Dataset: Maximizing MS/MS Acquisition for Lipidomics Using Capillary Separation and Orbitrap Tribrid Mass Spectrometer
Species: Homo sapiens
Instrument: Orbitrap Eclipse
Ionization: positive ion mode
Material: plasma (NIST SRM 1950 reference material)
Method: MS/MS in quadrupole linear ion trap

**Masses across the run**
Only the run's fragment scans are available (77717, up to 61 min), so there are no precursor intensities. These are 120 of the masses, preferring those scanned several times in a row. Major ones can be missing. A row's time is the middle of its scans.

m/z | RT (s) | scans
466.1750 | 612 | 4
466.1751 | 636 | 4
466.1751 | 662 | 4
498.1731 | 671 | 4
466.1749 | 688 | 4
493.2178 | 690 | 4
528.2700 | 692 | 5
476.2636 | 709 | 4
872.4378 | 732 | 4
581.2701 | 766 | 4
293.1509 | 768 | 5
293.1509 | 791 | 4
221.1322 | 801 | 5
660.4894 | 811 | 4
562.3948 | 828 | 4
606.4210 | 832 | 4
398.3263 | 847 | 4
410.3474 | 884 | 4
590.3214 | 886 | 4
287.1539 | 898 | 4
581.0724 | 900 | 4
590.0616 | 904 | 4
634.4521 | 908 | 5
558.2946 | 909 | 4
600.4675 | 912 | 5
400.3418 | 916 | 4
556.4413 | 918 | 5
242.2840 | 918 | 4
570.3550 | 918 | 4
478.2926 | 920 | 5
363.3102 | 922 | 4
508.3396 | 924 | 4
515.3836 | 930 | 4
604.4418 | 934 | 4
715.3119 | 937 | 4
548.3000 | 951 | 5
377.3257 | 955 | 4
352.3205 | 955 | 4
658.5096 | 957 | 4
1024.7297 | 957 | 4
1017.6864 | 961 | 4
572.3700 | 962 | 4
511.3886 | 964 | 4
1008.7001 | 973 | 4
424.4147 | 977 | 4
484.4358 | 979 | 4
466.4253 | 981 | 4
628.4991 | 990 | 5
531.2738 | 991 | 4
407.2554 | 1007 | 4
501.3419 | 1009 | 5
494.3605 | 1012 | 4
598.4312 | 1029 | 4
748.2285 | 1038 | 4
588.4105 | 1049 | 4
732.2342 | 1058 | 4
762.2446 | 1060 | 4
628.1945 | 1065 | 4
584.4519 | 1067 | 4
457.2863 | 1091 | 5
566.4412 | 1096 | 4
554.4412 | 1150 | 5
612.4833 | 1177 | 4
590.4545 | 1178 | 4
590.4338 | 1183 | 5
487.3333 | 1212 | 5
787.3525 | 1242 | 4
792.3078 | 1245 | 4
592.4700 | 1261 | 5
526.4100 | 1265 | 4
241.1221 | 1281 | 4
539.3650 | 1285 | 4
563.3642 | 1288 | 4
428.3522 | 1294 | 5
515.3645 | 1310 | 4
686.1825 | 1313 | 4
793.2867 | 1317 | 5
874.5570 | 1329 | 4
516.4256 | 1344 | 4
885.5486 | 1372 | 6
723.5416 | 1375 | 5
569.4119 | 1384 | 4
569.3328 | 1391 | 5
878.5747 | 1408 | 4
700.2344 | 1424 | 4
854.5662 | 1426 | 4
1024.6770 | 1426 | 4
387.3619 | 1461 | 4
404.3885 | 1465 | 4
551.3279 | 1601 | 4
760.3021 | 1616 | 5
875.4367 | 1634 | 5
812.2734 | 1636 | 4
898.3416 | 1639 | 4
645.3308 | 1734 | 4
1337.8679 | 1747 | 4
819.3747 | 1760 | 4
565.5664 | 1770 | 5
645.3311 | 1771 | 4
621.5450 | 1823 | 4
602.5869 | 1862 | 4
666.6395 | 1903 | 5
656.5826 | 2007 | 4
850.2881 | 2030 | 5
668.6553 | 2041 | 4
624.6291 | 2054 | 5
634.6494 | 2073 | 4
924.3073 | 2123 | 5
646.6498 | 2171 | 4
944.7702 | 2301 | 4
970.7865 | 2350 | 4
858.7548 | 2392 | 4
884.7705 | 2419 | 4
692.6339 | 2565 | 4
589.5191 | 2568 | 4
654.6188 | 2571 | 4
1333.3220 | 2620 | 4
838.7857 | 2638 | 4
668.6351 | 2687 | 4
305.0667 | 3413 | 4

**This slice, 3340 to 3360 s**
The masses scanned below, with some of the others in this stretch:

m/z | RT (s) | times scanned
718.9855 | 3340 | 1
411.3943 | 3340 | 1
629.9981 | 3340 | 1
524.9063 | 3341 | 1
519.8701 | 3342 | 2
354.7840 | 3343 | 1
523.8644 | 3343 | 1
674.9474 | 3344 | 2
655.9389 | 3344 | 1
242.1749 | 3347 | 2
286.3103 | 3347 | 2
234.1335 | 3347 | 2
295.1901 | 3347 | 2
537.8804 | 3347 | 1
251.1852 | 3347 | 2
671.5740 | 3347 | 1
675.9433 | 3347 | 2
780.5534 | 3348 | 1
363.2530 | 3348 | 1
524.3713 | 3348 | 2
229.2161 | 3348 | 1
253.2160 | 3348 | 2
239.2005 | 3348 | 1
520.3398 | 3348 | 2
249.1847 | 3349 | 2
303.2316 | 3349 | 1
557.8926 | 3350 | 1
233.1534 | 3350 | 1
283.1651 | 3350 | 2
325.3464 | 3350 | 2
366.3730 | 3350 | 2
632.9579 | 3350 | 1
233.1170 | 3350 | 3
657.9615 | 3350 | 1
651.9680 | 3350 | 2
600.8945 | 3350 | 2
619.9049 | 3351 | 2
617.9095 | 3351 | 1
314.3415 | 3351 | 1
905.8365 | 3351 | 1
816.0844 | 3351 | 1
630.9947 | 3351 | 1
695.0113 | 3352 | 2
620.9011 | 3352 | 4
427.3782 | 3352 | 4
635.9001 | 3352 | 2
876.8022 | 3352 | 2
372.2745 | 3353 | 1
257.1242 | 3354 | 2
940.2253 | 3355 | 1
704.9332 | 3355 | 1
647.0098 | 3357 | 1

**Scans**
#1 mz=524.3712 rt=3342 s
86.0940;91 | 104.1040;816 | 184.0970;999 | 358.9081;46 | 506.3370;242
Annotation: Ion formula C26H55NO7P+; adduct and structure open. Confidence 0.98. Class: Glycerophospholipids.
Annotated peaks: 184.0970 C9H14NO3+

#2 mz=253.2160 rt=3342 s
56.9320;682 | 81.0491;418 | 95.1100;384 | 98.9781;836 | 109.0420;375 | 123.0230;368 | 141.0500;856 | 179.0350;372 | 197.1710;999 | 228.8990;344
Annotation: Unknown.

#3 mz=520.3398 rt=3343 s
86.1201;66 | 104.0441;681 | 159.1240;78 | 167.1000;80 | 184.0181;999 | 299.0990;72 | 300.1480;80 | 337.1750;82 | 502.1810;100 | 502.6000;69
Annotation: Ion formula C26H51NO7P+; adduct and structure open. A better scan would help confirm this. Much of the strong signal is not assigned to this ion.

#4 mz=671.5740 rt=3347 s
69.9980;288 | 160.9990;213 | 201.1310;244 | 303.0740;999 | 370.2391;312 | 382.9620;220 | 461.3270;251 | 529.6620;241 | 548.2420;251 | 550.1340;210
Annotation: Tentative composition C45H76NaO2+. Another ion of the same compound would help confirm this.

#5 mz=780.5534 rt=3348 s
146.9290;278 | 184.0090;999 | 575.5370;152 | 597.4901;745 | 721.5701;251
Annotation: Tentative composition C44H79NO8P+.

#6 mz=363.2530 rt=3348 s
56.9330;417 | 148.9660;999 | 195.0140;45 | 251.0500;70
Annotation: Tentative composition C22H35O4+. Much of the strong signal is not assigned to this ion.

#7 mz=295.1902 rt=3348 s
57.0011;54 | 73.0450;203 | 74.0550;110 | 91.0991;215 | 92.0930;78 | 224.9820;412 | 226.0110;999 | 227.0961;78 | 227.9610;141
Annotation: Reads as siloxane background ion. A better scan would help confirm this. Confidence 0.93.

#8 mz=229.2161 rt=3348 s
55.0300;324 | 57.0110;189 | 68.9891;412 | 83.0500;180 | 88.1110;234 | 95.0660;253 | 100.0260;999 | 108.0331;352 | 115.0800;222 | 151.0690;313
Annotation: Tentative composition C14H29O2+. Much of the strong signal is not assigned to this ion.

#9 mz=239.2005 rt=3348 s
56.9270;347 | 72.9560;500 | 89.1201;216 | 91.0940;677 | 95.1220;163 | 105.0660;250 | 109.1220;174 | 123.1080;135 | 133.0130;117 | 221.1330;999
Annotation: Tentative composition C15H27O2+. Much of the strong signal is not assigned to this ion.

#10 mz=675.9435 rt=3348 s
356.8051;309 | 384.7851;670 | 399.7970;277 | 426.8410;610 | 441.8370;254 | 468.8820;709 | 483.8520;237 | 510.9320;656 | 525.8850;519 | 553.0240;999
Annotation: Reads as inorganic or metal-containing ion. Confidence 0.65.

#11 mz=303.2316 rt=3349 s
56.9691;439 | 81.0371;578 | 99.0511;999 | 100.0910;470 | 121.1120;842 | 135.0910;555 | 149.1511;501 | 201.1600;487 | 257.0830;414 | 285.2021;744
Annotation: Tentative composition C20H31O2+. Much of the strong signal is not assigned to this ion.

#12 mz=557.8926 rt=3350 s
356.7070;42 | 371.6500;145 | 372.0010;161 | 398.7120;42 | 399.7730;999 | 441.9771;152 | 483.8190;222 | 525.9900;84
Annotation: Reads as inorganic or metal-containing ion. Confidence 0.65.

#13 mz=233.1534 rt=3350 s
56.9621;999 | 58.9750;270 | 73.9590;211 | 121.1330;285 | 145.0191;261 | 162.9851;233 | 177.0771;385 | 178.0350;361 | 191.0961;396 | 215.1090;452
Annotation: Unassigned.

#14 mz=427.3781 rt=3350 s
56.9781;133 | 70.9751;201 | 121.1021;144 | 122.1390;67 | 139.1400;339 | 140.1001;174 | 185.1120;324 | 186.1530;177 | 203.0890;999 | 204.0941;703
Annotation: Ion formula C26H51O4+; adduct and structure open. A better scan would help confirm this. Much of the strong signal is not assigned to this ion.

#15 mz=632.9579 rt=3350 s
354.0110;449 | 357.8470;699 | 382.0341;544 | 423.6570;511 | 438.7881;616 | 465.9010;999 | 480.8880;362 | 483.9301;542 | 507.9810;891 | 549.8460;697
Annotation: Reads as inorganic or metal-containing ion. Confidence 0.65.

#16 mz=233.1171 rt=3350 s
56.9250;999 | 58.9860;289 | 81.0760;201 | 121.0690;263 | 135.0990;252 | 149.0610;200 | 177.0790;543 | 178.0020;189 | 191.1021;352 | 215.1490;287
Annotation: Not annotated.

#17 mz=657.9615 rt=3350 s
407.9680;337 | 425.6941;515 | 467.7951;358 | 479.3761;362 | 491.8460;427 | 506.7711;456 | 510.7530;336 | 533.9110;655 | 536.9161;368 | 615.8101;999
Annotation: Reads as inorganic or metal-containing ion. Confidence 0.65.

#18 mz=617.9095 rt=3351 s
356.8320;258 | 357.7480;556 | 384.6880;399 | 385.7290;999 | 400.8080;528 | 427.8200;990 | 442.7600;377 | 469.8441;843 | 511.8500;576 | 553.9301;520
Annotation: Reads as inorganic or metal-containing ion. Confidence 0.65.

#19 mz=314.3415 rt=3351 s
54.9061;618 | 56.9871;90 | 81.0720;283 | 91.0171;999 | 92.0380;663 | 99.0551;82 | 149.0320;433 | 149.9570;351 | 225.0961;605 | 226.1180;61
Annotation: Tentative composition C20H44NO+. Much of the strong signal is not assigned to this ion.

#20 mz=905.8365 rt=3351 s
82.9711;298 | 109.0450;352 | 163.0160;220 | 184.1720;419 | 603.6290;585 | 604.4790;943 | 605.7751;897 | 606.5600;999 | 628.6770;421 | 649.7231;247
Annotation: Tentative composition C57H110NO6+. What was isolated is the M+1 isotope of that ion.

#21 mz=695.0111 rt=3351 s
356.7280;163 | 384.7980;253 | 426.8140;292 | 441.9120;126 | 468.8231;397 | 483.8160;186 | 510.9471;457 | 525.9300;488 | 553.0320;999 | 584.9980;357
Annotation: Reads as inorganic or metal-containing ion. Confidence 0.65.

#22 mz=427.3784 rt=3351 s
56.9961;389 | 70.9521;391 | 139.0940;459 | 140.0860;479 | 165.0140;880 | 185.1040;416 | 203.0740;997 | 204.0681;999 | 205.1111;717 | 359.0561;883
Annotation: Ion formula C26H51O4+; adduct and structure open. A better scan would help confirm this. Much of the strong signal is not assigned to this ion.

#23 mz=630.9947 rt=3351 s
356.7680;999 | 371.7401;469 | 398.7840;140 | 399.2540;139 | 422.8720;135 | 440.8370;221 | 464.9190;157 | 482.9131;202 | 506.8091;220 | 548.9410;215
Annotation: Reads as inorganic or metal-containing ion. Confidence 0.65.

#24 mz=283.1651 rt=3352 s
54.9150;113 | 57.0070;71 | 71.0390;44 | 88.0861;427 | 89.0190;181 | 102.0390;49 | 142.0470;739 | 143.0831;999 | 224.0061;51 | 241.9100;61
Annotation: Tentative composition C14H23N2O4+. A better scan would help confirm this. Much of the strong signal is not assigned to this ion.

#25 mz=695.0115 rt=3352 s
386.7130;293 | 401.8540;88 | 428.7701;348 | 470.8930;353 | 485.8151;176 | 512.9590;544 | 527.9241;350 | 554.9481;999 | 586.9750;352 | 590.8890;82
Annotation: Reads as inorganic or metal-containing ion. Confidence 0.65.

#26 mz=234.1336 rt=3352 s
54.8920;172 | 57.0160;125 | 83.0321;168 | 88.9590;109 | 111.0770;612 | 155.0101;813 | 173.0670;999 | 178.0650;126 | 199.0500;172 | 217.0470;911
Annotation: Tentative composition C10H20NO5+. Much of the strong signal is not assigned to this ion.

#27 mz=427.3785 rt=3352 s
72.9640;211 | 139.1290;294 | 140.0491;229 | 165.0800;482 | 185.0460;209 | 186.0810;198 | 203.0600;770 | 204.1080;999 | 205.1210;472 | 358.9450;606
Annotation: Ion formula C26H51O4+; adduct and structure open. A better scan would help confirm this. Much of the strong signal is not assigned to this ion.

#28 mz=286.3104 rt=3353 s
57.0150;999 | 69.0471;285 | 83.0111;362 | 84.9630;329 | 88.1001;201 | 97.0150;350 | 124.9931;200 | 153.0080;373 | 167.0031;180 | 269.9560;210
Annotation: Tentative composition C18H40NO+. Much of the strong signal is not assigned to this ion.

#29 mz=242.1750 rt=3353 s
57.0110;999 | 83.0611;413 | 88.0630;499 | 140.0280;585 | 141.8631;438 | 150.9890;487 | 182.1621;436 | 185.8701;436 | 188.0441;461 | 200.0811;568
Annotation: Tentative composition C13H24NO3+.

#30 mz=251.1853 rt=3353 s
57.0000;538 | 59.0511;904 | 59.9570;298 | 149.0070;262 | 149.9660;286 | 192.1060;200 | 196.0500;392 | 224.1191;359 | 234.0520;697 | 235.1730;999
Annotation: No annotation.

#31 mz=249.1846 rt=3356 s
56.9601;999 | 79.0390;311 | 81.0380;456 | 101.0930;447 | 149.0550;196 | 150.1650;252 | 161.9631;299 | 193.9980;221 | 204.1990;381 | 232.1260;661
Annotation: Not annotated.

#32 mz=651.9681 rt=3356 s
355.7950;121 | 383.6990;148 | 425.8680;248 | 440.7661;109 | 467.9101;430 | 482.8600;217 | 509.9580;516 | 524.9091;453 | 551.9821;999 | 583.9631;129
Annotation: Reads as inorganic or metal-containing ion. Confidence 0.65.

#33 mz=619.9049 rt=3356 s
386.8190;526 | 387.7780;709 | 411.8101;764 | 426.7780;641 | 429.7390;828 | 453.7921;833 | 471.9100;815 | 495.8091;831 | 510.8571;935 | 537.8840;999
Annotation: Reads as inorganic or metal-containing ion. Confidence 0.65.

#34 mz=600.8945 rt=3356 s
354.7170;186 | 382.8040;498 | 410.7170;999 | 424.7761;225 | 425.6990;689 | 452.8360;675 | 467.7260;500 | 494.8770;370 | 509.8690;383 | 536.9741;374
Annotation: Reads as inorganic or metal-containing ion. Confidence 0.65.

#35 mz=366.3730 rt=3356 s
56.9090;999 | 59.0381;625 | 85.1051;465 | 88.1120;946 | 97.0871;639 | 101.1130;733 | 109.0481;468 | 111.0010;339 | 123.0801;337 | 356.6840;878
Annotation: No annotation.

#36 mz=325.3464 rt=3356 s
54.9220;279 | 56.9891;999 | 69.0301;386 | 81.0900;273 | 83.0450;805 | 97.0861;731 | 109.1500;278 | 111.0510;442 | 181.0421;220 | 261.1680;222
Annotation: Unknown.

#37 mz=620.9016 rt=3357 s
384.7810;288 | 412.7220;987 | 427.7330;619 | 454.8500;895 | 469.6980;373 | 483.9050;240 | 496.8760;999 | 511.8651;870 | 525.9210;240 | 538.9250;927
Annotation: Reads as inorganic or metal-containing ion. Confidence 0.65.

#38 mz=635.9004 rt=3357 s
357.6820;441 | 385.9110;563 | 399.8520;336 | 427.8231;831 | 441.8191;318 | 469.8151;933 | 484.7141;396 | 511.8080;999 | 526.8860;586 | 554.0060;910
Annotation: Reads as inorganic or metal-containing ion. Confidence 0.65.

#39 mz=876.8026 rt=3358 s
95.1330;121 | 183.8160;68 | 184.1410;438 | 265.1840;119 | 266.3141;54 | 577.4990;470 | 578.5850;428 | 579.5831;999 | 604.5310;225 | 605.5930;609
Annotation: Tentative composition C55H106NO6+.

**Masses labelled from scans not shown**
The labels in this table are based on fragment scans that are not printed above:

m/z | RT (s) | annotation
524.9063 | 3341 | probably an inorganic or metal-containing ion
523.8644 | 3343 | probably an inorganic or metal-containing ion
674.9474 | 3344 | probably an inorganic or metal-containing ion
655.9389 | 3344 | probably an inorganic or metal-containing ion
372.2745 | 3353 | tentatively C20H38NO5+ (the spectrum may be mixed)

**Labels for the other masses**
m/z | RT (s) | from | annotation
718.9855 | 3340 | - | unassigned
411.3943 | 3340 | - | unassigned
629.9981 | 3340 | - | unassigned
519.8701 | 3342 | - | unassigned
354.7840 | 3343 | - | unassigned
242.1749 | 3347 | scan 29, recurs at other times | tentatively C13H24NO3+ (perhaps background, or a peak's tail)
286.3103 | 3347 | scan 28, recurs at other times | tentatively C18H40NO+ (the spectrum may be mixed) (perhaps background, or a peak's tail)
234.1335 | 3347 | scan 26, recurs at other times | tentatively C10H20NO5+ (the spectrum may be mixed) (perhaps background, or a peak's tail)
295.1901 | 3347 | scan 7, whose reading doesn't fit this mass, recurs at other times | unassigned (perhaps background, or a peak's tail)
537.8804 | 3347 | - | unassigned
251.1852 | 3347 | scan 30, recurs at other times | unassigned (perhaps background, or a peak's tail)
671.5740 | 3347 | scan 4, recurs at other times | tentatively C45H76NaO2+ (perhaps background, or a peak's tail)
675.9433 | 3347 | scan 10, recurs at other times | probably an inorganic or metal-containing ion (perhaps background, or a peak's tail)
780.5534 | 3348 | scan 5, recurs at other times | tentatively C44H79NO8P+ (perhaps background, or a peak's tail)
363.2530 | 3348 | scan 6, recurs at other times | tentatively C22H35O4+ (the spectrum may be mixed) (perhaps background, or a peak's tail)
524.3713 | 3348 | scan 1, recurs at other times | C26H55NO7P+ (perhaps background, or a peak's tail)
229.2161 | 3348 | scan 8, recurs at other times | tentatively C14H29O2+ (the spectrum may be mixed) (perhaps background, or a peak's tail)
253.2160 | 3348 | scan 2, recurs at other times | unassigned (perhaps background, or a peak's tail)
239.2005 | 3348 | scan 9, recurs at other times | tentatively C15H27O2+ (the spectrum may be mixed) (perhaps background, or a peak's tail)
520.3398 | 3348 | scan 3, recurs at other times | probably C26H51NO7P+ (the spectrum may be mixed) (perhaps background, or a peak's tail)
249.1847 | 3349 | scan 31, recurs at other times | unassigned (perhaps background, or a peak's tail)
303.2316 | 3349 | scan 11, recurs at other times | tentatively C20H31O2+ (the spectrum may be mixed) (perhaps background, or a peak's tail)
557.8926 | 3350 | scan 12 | probably an inorganic or metal-containing ion
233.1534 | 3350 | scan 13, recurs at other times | unassigned (perhaps background, or a peak's tail)
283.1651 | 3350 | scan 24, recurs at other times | tentatively C14H23N2O4+ (the spectrum may be mixed) (perhaps background, or a peak's tail)
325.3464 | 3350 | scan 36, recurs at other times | unassigned (perhaps background, or a peak's tail)
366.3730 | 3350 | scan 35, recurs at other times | unassigned (perhaps background, or a peak's tail)
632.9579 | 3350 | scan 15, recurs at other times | probably an inorganic or metal-containing ion (perhaps background, or a peak's tail)
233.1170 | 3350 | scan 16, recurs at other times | unassigned (perhaps background, or a peak's tail)
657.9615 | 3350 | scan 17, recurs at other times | probably an inorganic or metal-containing ion (perhaps background, or a peak's tail)
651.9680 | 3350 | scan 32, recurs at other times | probably an inorganic or metal-containing ion (perhaps background, or a peak's tail)
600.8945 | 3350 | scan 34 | probably an inorganic or metal-containing ion
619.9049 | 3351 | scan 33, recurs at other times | probably an inorganic or metal-containing ion (perhaps background, or a peak's tail)
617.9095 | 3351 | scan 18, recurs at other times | probably an inorganic or metal-containing ion (perhaps background, or a peak's tail)
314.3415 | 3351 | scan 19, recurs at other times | tentatively C20H44NO+ (the spectrum may be mixed) (perhaps background, or a peak's tail)
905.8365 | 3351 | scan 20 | perhaps an isotope peak of C57H110NO6+
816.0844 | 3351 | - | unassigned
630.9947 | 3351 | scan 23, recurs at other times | probably an inorganic or metal-containing ion (perhaps background, or a peak's tail)
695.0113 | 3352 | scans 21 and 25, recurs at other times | probably an inorganic or metal-containing ion (perhaps background, or a peak's tail)
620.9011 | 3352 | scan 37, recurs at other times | probably an inorganic or metal-containing ion (perhaps background, or a peak's tail)
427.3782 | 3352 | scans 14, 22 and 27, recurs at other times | probably C26H51O4+ (the spectrum may be mixed) (perhaps background, or a peak's tail)
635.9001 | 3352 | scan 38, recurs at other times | probably an inorganic or metal-containing ion (perhaps background, or a peak's tail)
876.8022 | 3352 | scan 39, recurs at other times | tentatively C55H106NO6+ (perhaps background, or a peak's tail)
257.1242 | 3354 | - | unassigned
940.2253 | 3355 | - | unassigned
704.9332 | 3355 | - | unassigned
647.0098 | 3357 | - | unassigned